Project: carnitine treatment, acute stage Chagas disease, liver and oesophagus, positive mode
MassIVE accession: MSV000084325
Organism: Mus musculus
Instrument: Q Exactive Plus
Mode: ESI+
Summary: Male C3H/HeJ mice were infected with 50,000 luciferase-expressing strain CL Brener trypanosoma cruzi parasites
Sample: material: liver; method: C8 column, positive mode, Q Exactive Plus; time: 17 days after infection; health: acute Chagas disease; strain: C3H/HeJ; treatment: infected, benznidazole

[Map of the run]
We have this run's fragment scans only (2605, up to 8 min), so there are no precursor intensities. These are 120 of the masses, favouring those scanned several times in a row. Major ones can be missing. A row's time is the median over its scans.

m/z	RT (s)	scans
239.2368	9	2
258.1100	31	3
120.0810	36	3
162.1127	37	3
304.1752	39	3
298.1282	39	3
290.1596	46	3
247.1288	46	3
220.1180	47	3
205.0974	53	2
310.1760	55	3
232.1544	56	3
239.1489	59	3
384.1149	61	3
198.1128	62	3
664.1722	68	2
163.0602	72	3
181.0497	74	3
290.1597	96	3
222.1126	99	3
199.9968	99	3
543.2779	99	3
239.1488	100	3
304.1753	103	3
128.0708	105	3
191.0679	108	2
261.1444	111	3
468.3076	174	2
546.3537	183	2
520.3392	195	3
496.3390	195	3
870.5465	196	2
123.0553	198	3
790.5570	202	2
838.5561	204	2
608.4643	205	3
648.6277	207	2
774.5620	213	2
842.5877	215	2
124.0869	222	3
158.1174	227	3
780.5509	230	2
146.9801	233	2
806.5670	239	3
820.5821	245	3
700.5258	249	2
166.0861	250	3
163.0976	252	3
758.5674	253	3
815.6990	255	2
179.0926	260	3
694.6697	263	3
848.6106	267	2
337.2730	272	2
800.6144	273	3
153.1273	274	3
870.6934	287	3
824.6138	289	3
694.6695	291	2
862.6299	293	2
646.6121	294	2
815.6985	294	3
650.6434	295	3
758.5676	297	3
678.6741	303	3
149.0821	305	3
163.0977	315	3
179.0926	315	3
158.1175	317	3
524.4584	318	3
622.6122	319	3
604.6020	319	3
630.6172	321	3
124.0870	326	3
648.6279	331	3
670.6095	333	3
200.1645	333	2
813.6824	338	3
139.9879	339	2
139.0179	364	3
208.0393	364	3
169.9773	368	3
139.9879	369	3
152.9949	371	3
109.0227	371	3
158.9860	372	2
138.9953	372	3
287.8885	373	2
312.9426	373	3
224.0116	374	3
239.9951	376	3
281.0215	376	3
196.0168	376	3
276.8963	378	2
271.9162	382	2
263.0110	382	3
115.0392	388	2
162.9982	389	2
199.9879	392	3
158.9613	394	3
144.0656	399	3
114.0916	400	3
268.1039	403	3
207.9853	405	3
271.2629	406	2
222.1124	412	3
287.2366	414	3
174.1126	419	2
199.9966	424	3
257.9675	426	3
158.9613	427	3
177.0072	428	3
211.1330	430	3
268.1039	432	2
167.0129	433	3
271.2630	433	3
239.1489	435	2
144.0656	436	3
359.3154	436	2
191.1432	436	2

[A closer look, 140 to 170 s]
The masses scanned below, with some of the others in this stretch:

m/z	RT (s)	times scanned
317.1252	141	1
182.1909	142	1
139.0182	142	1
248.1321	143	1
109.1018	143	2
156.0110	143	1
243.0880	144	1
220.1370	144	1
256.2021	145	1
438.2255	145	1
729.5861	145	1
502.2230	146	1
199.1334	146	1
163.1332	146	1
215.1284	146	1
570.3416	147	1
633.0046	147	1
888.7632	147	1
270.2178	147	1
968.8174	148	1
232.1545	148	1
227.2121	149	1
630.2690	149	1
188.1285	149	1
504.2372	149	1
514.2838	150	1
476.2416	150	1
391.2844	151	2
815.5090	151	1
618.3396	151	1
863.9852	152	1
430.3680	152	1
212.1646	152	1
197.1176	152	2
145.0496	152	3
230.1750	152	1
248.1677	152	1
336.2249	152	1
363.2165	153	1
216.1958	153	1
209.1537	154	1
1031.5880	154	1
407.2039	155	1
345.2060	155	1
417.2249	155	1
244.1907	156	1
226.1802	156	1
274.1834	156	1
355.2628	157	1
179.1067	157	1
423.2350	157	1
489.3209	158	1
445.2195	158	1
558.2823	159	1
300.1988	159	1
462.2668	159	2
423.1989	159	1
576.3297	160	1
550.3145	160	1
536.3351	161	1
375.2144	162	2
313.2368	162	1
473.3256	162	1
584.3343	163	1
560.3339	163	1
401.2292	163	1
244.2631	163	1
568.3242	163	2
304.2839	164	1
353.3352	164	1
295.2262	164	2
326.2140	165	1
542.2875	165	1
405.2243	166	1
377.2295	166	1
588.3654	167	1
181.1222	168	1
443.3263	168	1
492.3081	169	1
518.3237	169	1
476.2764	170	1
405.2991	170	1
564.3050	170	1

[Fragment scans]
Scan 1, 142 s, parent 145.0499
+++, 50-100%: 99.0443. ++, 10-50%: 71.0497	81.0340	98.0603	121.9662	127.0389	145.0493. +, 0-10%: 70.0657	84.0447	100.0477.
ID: Ion formula C6H9O4+; adduct and structure open.
Annotated peaks: 71.0497 C4H7O+; 81.0340 C5H5O+; 99.0443 C5H7O2+; 127.0389 C6H7O3+; 145.0493 C6H9O4+ (precursor)

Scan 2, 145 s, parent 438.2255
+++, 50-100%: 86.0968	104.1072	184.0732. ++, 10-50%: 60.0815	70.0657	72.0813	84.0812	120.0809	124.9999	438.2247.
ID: Ion C19H37NO8P+, likely [M+H]+ of C19H36NO8P; structure open. Likely class: Glycerophospholipids.
Annotated peaks: 60.0815 C3H10N+; 70.0657 C4H8N+; 72.0813 C4H10N+; 84.0812 C5H10N+; 86.0968 C5H12N+; 104.1072 C5H14NO+; 120.0809 C8H10N+; 124.9999 C2H6O4P+; 184.0732 C5H15NO4P+; 438.2247 C19H37NO8P+ (precursor)

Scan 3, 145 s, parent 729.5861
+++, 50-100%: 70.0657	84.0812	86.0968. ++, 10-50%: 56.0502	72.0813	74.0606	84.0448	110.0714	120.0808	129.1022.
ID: Fragments with one fitting formula: 120.0808 C8H10N+, 86.0968 C5H12N+, 84.0812 C5H10N+, 84.0448 C4H6NO+, 74.0606 C3H8NO+, 72.0813 C4H10N+, 70.0657 C4H8N+, 56.0502 C3H6N+. Often a marker: 120.0808 (phenylalanine immonium), 86.0968 (leucine or isoleucine immonium), 84.0812 (lysine or pipecolate immonium); isomers are possible.

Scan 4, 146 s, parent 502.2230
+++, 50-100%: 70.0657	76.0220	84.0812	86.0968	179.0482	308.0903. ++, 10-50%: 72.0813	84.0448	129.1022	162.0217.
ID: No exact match. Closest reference: *NC(CCC(=O)NC(CS)C(=O)NCC(=O)O)C(=O)O with * = one 12:3 acyl chain ([M+H]+ 484.2112), shifted by +18.0106 (+H2O). That gives C22H36N3O8S+. Suggests water added: a hydrated form, or a less dehydrated ion of the same compound. The formula is firmer than the structure.
Annotated peaks: 70.0657 C4H8N+; 72.0813 C4H10N+; 76.0220 C2H6NS+; 84.0448 C4H6NO+; 84.0812 C5H10N+; 86.0968 C5H12N+; 162.0217 C5H8NO3S+; 179.0482 C5H11N2O3S+; 308.0903 C10H18N3O6S+

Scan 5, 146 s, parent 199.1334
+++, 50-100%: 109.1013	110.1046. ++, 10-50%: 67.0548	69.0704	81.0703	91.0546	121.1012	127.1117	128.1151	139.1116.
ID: Ion formula C11H19O3+; adduct and structure open.
Annotated peaks: 67.0548 C5H7+; 69.0704 C5H9+; 81.0703 C6H9+; 91.0546 C7H7+; 109.1013 C8H13+; 121.1012 C9H13+; 127.1117 C8H15O+; 139.1116 C9H15O+

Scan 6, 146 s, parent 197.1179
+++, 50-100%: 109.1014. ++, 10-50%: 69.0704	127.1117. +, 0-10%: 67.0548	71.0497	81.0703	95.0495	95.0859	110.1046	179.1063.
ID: Ion formula C11H17O3+; adduct and structure open.
Annotated peaks: 67.0548 C5H7+; 69.0704 C5H9+; 109.1014 C8H13+; 127.1117 C8H15O+

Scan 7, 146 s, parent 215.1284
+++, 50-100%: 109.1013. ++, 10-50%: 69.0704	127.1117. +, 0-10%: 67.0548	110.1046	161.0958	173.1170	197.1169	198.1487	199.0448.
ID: Ion C11H19O4+, likely [M+H]+ of C11H18O4; structure open.
Annotated peaks: 67.0548 C5H7+; 69.0704 C5H9+; 109.1013 C8H13+; 127.1117 C8H15O+; 161.0958 C11H13O+; 173.1170 C9H17O3+; 197.1169 C11H17O3+

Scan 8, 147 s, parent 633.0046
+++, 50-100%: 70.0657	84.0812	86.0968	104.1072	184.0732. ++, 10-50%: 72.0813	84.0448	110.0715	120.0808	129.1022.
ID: Fragments with one fitting formula: 120.0808 C8H10N+, 104.1072 C5H14NO+, 86.0968 C5H12N+, 84.0812 C5H10N+, 84.0448 C4H6NO+, 72.0813 C4H10N+, 70.0657 C4H8N+. Often a marker: 120.0808 (phenylalanine immonium), 104.1072 (choline), 84.0812 (lysine or pipecolate immonium); isomers are possible.

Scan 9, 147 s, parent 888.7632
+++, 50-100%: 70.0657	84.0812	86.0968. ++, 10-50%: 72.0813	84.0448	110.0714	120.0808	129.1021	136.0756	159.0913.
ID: Fragments with one fitting formula: 159.0913 C10H11N2+, 120.0808 C8H10N+, 110.0714 C5H8N3+, 86.0968 C5H12N+, 84.0812 C5H10N+, 84.0448 C4H6NO+, 72.0813 C4H10N+, 70.0657 C4H8N+. Often a marker: 120.0808 (phenylalanine immonium), 110.0714 (histidine immonium), 86.0968 (leucine or isoleucine immonium); isomers are possible.

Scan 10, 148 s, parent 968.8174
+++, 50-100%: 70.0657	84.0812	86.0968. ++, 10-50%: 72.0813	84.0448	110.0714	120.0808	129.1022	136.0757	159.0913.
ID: Fragments with one fitting formula: 159.0913 C10H11N2+, 120.0808 C8H10N+, 110.0714 C5H8N3+, 86.0968 C5H12N+, 84.0812 C5H10N+, 84.0448 C4H6NO+, 72.0813 C4H10N+, 70.0657 C4H8N+. Often a marker: 120.0808 (phenylalanine immonium), 110.0714 (histidine immonium), 86.0968 (leucine or isoleucine immonium); isomers are possible.

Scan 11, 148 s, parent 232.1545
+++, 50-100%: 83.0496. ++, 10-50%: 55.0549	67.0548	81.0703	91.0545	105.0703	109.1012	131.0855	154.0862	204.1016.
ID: Appears at about the same time as scan 7, and the two masses fit one molecule, C11H18O4, as [M+H]+ there and [M+NH4]+ here. That would make the ion C11H22NO4+.
Annotated peaks: 55.0549 C4H7+; 67.0548 C5H7+; 81.0703 C6H9+; 83.0496 C5H7O+; 91.0545 C7H7+; 105.0703 C8H9+; 109.1012 C8H13+; 131.0855 C10H11+; 154.0862 C8H12NO2+

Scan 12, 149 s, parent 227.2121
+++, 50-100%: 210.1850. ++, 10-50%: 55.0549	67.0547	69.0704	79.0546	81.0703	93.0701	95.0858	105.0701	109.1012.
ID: Ion formula C13H27N2O+; adduct and structure open.
Annotated peaks: 55.0549 C4H7+; 67.0547 C5H7+; 69.0704 C5H9+; 79.0546 C6H7+; 81.0703 C6H9+; 93.0701 C7H9+; 95.0858 C7H11+; 105.0701 C8H9+; 109.1012 C8H13+; 210.1850 C13H24NO+

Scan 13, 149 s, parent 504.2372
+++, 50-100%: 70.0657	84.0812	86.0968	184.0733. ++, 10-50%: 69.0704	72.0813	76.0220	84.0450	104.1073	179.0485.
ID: Formula candidates: C22H38N3O8S+, score 0.12. Fragments with one fitting formula: 104.1073 C5H14NO+, 86.0968 C5H12N+, 84.0812 C5H10N+, 84.0450 C4H6NO+, 72.0813 C4H10N+, 70.0657 C4H8N+, 69.0704 C5H9+. Often a marker: 104.1073 (choline), 84.0812 (lysine or pipecolate immonium), 84.0450 (glutamate or glutamine fragment); isomers are possible.

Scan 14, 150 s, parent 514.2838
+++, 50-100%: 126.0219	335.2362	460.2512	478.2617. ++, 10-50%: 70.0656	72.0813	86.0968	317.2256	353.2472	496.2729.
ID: Ion C26H44NO7S+, likely [M+H]+ of C26H43NO7S; structure open. Likely class: Steroids and steroid derivatives.
Structure candidates for C26H43NO7S [M+H]+, most likely first: 0.07 7-oxo-taurodeoxycholate, CC(CCC(=O)NCCS(=O)(=O)O)C1CCC2C3C(=O)CC4CC(O)CCC4(C)C3CC(O)C12C; 0.06 CC(CCC(=O)NCCS(=O)(=O)O)C1CCC2C3C(=O)C(O)C4CC(O)CCC4(C)C3CCC12C (in silico); 0.87 none of these
Annotated peaks: 70.0656 C4H8N+; 72.0813 C4H10N+; 86.0968 C5H12N+; 126.0219 C2H8NO3S+; 317.2256 C24H29+; 335.2362 C24H31O+; 353.2472 C24H33O2+; 460.2512 C26H38NO4S+; 478.2617 C26H40NO5S+; 496.2729 C26H42NO6S+

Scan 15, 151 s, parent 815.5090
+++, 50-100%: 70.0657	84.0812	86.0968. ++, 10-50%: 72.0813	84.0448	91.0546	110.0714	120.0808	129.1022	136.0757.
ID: Fragments with one fitting formula: 120.0808 C8H10N+, 91.0546 C7H7+, 86.0968 C5H12N+, 84.0812 C5H10N+, 84.0448 C4H6NO+, 72.0813 C4H10N+, 70.0657 C4H8N+. Often a marker: 120.0808 (phenylalanine immonium), 86.0968 (leucine or isoleucine immonium), 84.0812 (lysine or pipecolate immonium); isomers are possible.

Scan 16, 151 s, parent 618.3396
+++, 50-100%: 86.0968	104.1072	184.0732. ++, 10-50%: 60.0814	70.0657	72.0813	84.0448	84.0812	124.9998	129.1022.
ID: Ion C30H53NO10P+, likely [M+H]+ of C30H52NO10P; structure open. Likely class: Glycerophospholipids.
Annotated peaks: 60.0814 C3H10N+; 70.0657 C4H8N+; 72.0813 C4H10N+; 84.0448 C4H6NO+; 84.0812 C5H10N+; 86.0968 C5H12N+; 104.1072 C5H14NO+; 124.9998 C2H6O4P+; 184.0732 C5H15NO4P+

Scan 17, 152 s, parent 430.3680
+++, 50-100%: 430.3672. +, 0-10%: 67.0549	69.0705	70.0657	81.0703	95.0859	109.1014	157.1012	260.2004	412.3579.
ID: C28H48NO2+ fits the precursor's mass; [M+H]+ of C28H47NO2. Structure not assigned.
Annotated peaks: 67.0549 C5H7+; 69.0705 C5H9+; 70.0657 C4H8N+; 81.0703 C6H9+; 95.0859 C7H11+; 109.1014 C8H13+; 157.1012 C12H13+; 260.2004 C17H26NO+; 412.3579 C28H46NO+; 430.3672 C28H48NO2+ (precursor)

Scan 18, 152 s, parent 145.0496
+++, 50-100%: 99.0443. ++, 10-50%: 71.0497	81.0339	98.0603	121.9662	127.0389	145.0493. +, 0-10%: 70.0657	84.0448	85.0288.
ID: Ion formula C6H9O4+; adduct and structure open.
Annotated peaks: 71.0497 C4H7O+; 81.0339 C5H5O+; 85.0288 C4H5O2+; 99.0443 C5H7O2+; 127.0389 C6H7O3+; 145.0493 C6H9O4+ (precursor)

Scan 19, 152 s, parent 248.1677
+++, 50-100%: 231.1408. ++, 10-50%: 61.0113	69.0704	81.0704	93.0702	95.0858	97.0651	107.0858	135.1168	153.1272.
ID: Ion formula C12H26NO2S+; adduct and structure open.
Annotated peaks: 61.0113 C2H5S+; 69.0704 C5H9+; 81.0704 C6H9+; 93.0702 C7H9+; 95.0858 C7H11+; 97.0651 C6H9O+; 107.0858 C8H11+; 135.1168 C10H15+; 153.1272 C10H17O+; 231.1408 C12H23O2S+

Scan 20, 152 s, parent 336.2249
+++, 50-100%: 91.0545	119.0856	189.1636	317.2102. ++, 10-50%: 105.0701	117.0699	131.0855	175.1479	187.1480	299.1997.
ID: Ion formula C20H31O4+; adduct and structure open. What was isolated is the M+1 isotope of that ion.

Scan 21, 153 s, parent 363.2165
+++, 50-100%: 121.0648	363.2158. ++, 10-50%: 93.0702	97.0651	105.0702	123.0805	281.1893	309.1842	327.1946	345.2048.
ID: Ion C21H31O5+, likely [M+H]+ of C21H30O5; structure open. Likely class: Steroids and steroid derivatives.
Structure candidates for C21H30O5 [M+H]+, most likely first: 0.13 Hydrocortisone, CC12CCC(=O)C=C1CCC1C2C(O)CC2(C)C1CCC2(O)C(=O)CO; 0.07 6-Hydroxycorticosterone, CC12CCC(=O)C=C1C(O)CC1C2C(O)CC2(C)C(C(=O)CO)CCC12; 0.06 CC12CCC(=O)C=C1CCC1C2C(O)CC2(C=O)C(C(O)CO)CCC12; 0.05 CC12CCC(=O)C=C1CCC1C2C(O)CC2(C)C(C(=O)C(O)O)CCC12; 0.69 none of these
Annotated peaks: 93.0702 C7H9+; 97.0651 C6H9O+; 105.0702 C8H9+; 121.0648 C8H9O+; 123.0805 C8H11O+; 281.1893 C20H25O+; 309.1842 C21H25O2+; 327.1946 C21H27O3+; 345.2048 C21H29O4+; 363.2158 C21H31O5+ (precursor)

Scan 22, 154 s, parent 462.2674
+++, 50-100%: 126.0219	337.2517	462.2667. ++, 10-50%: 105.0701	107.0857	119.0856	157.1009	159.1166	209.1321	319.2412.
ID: Level 3: related to the [M+H-2H2O]+ ion of Taurocholic acid, CC(CCC(=O)NCCS(=O)(=O)O)C1CCC2C3C(O)CC4CC(O)CCC4(C)C3CC(O)C12C, with -H2O (-18.0106 Da). That gives C26H40NO4S+. The link is tentative.
Annotated peaks: 105.0701 C8H9+; 107.0857 C8H11+; 119.0856 C9H11+; 126.0219 C2H8NO3S+; 157.1009 C12H13+; 159.1166 C12H15+; 209.1321 C16H17+; 319.2412 C24H31+; 337.2517 C24H33O+; 462.2667 C26H40NO4S+ (precursor)

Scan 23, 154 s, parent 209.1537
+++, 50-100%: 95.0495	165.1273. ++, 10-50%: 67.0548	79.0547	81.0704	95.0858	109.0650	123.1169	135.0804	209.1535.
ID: The ion is best explained as C13H21O2+.
Annotated peaks: 67.0548 C5H7+; 79.0547 C6H7+; 81.0704 C6H9+; 95.0495 C6H7O+; 95.0858 C7H11+; 109.0650 C7H9O+; 123.1169 C9H15+; 135.0804 C9H11O+; 165.1273 C11H17O+; 209.1535 C13H21O2+ (precursor)

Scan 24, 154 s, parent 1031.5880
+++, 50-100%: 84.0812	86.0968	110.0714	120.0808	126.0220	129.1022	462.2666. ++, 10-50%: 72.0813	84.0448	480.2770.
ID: Ion formula C52H91N2O14S2+; adduct and structure open. Likely class: Steroids and steroid derivatives.
Annotated peaks: 72.0813 C4H10N+; 84.0448 C4H6NO+; 84.0812 C5H10N+; 86.0968 C5H12N+; 120.0808 C8H10N+; 126.0220 C2H8NO3S+; 129.1022 C6H13N2O+

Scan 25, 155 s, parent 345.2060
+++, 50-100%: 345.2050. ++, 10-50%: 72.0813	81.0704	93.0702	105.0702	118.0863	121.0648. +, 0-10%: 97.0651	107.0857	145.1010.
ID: Comes out with scan 21, and together they fit one molecule, C21H30O5, as [M+H]+ there and [M+H-H2O]+ here. The ion is then C21H29O4+.
Structure candidates, most likely first: 0.41 21-hydroxypregn-4-ene-3,11,20-trione, CC12CCC(=O)C=C1CCC1C2C(=O)CC2(C)C(C(=O)CO)CCC12 as [M+H]+; 0.07 COC(=O)C1CCC2C3CCC4=CC(=O)CCC4(C)C3C(=O)CC12C as [M+H]+; 0.05 18-Deoxyaldosterone, CC12CCC(=O)C=C1CCC1C2C2CC3(CO2)C(C(=O)CO)CCC13 as [M+H]+; 0.03 O=C1C=C2CCC3C(CCC4(CO)C(C(=O)CO)CCC34)C2(CO)CC1 as [M+H-H2O]+; 0.03 Formebolone, CC12C=C(C=O)C(=O)C=C1CCC1C2C(O)CC2(C)C1CCC2(C)O as [M+H]+; 0.41 none of these
Annotated peaks: 81.0704 C6H9+; 93.0702 C7H9+; 97.0651 C6H9O+; 105.0702 C8H9+; 107.0857 C8H11+; 121.0648 C8H9O+; 145.1010 C11H13+; 345.2050 C21H29O4+ (precursor)

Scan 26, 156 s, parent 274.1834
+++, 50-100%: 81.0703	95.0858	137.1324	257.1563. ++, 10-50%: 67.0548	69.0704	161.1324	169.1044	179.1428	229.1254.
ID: Ion formula C14H28NO2S+; adduct and structure open.
Annotated peaks: 67.0548 C5H7+; 69.0704 C5H9+; 81.0703 C6H9+; 95.0858 C7H11+; 137.1324 C10H17+; 161.1324 C12H17+; 169.1044 C10H17S+; 179.1428 C12H19O+; 229.1254 C12H21O2S+; 257.1563 C14H25O2S+

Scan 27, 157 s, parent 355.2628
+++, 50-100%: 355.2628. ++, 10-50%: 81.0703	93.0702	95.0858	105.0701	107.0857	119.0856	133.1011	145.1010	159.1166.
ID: Ion formula C24H35O2+; adduct and structure open. Likely class: Steroids and steroid derivatives.
Annotated peaks: 81.0703 C6H9+; 93.0702 C7H9+; 95.0858 C7H11+; 105.0701 C8H9+; 107.0857 C8H11+; 119.0856 C9H11+; 133.1011 C10H13+; 145.1010 C11H13+; 159.1166 C12H15+; 355.2628 C24H35O2+ (precursor)

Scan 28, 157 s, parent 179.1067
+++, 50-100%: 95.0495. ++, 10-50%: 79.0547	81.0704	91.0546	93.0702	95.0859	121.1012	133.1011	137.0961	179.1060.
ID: Ion formula C11H15O2+; adduct and structure open.
Annotated peaks: 79.0547 C6H7+; 81.0704 C6H9+; 91.0546 C7H7+; 93.0702 C7H9+; 95.0495 C6H7O+; 95.0859 C7H11+; 121.1012 C9H13+; 133.1011 C10H13+; 137.0961 C9H13O+; 179.1060 C11H15O2+ (precursor)

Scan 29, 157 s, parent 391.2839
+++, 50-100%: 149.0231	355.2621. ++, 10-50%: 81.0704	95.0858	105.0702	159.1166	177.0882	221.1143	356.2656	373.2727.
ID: Ion formula C24H39O4+; adduct and structure open. Likely class: Steroids and steroid derivatives.
Annotated peaks: 81.0704 C6H9+; 95.0858 C7H11+; 105.0702 C8H9+; 149.0231 C8H5O3+; 159.1166 C12H15+; 355.2621 C24H35O2+; 373.2727 C24H37O3+

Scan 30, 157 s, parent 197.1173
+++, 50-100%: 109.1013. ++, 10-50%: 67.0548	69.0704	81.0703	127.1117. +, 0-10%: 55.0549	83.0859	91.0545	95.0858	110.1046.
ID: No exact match. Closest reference: 6-[(2Z)-pent-2-en-1-yl]oxan-2-one, CCC=CCC1CCCC(=O)O1 ([M+H]+ 169.1223), shifted by +27.9949 (+CO). Formula C11H16O3, [M+H]+. The formula is firmer than the structure.
Annotated peaks: 55.0549 C4H7+; 67.0548 C5H7+; 69.0704 C5H9+; 81.0703 C6H9+; 83.0859 C6H11+; 91.0545 C7H7+; 95.0858 C7H11+; 109.1013 C8H13+

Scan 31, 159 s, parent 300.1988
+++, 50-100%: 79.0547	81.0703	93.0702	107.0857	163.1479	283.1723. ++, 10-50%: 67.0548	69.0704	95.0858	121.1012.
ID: Ion formula C16H30NO2S+; adduct and structure open.
Annotated peaks: 67.0548 C5H7+; 69.0704 C5H9+; 79.0547 C6H7+; 81.0703 C6H9+; 93.0702 C7H9+; 95.0858 C7H11+; 107.0857 C8H11+; 121.1012 C9H13+; 163.1479 C12H19+; 283.1723 C16H27O2S+

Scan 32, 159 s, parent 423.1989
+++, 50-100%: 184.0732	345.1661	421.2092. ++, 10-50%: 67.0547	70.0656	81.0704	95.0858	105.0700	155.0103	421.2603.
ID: Fragments with one fitting formula: 105.0700 C8H9+, 95.0858 C7H11+, 81.0704 C6H9+, 70.0656 C4H8N+, 67.0547 C5H7+. Often a marker: 70.0656 (proline immonium); isomers are possible.

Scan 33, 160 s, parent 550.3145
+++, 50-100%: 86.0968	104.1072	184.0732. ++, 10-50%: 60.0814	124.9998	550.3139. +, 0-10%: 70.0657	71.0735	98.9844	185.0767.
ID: Ion formula C26H49NO9P+; adduct and structure open. Likely class: Glycerophospholipids.
Annotated peaks: 60.0814 C3H10N+; 70.0657 C4H8N+; 86.0968 C5H12N+; 98.9844 H4O4P+; 104.1072 C5H14NO+; 124.9998 C2H6O4P+; 184.0732 C5H15NO4P+; 550.3139 C26H49NO9P+ (precursor)

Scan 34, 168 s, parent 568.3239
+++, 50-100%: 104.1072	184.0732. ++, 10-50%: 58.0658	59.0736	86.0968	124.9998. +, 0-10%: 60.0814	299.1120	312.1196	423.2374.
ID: A weak lead: PC 18:1;O2, C26H50NO10P, [M+H]+.
Annotated peaks: 58.0658 C3H8N+; 60.0814 C3H10N+; 86.0968 C5H12N+; 104.1072 C5H14NO+; 124.9998 C2H6O4P+; 184.0732 C5H15NO4P+; 299.1120 C14H19O7+; 312.1196 C11H23NO7P+; 423.2374 C23H35O7+

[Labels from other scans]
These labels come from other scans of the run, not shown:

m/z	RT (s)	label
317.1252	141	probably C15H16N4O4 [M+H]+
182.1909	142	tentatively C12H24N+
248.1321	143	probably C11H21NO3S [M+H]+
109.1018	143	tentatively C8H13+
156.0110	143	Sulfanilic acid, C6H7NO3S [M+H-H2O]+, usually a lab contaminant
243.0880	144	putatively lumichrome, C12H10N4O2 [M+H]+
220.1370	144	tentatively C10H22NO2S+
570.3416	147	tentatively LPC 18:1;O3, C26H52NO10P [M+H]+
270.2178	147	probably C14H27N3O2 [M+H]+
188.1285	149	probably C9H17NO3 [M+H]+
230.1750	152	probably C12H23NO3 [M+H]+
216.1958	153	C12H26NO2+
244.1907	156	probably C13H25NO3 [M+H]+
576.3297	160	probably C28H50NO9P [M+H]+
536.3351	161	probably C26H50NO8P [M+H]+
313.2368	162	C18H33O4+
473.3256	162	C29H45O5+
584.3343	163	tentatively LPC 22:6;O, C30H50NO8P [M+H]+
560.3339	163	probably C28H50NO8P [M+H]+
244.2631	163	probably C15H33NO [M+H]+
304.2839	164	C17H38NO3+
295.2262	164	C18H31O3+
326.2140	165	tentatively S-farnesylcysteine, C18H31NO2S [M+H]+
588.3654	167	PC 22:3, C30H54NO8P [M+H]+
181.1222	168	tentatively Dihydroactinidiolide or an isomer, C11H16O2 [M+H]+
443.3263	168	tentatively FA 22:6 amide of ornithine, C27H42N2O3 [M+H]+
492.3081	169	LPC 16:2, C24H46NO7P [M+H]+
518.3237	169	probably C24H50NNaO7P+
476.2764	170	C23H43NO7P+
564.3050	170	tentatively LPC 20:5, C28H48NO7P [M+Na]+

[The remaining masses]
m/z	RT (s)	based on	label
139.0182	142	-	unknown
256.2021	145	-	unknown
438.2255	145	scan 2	probably C19H36NO8P [M+H]+
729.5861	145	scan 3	unknown
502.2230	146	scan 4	C22H36N3O8S+
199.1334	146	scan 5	C11H19O3+
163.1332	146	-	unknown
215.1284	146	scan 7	probably C11H18O4 [M+H]+
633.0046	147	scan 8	unknown
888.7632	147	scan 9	unknown
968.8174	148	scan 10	unknown
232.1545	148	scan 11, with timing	probably [M+NH4]+ of the molecule that gives 215.1284 (C11H18O4)
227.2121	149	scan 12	C13H27N2O+
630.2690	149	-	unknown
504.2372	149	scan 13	unknown
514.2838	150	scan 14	probably C26H43NO7S [M+H]+
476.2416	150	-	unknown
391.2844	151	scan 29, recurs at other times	C24H39O4+ (perhaps background, or a peak's tail)
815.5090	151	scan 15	unknown
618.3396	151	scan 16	probably C30H52NO10P [M+H]+
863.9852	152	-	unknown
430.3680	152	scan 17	probably C28H47NO2 [M+H]+
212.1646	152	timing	probably [M+H-H2O]+ of the molecule that gives 230.1750 (C12H23NO3)
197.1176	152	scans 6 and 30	probably C11H16O3 [M+H]+
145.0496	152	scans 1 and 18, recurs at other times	C6H9O4+ (perhaps background, or a peak's tail)
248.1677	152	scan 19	C12H26NO2S+
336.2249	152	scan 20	perhaps an isotope peak of C20H31O4+
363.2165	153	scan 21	probably C21H30O5 [M+H]+
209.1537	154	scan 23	C13H21O2+
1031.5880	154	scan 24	C52H91N2O14S2+
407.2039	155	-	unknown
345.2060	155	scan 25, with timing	probably [M+H-H2O]+ of the molecule that gives 363.2165 (C21H30O5)
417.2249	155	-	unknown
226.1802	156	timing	probably [M+H-H2O]+ of the molecule that gives 244.1907 (C13H25NO3)
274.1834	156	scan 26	C14H28NO2S+
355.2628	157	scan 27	C24H35O2+
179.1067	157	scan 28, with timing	probably [M+H-H2O]+ of the molecule that gives 197.1176 (C11H16O3)
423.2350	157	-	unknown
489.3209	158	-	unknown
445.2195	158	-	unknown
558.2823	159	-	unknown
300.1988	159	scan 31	C16H30NO2S+
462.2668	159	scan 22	C26H40NO4S+
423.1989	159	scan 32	unknown
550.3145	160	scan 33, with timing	probably [M+H-H2O]+ of the molecule that gives 568.3242 (tentatively PC 18:1;O2)
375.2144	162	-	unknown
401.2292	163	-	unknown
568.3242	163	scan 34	tentatively PC 18:1;O2, C26H50NO10P [M+H]+
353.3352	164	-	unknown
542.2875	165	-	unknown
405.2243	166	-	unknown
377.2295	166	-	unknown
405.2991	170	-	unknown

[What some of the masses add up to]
- At 146 s, 2 masses probably come from one molecule, C11H18O4: 215.1284 [M+H]+ and 232.1545 [M+NH4]+.
- At 152 s, 2 masses probably come from one molecule, C11H16O3: 197.1176 [M+H]+ and 179.1067 [M+H-H2O]+.
- At 152 s, 2 masses probably come from one molecule, C12H23NO3: 230.1750 [M+H]+ and 212.1646 [M+H-H2O]+.
- At 153 s, 2 masses probably come from one molecule, C21H30O5: 363.2165 [M+H]+ and 345.2060 [M+H-H2O]+.
- At 156 s, 2 masses probably come from one molecule, C13H25NO3: 244.1907 [M+H]+ and 226.1802 [M+H-H2O]+.
- At 163 s, 2 masses probably come from one molecule, tentatively PC 18:1;O2 (C26H50NO10P): 568.3242 [M+H]+ and 550.3145 [M+H-H2O]+.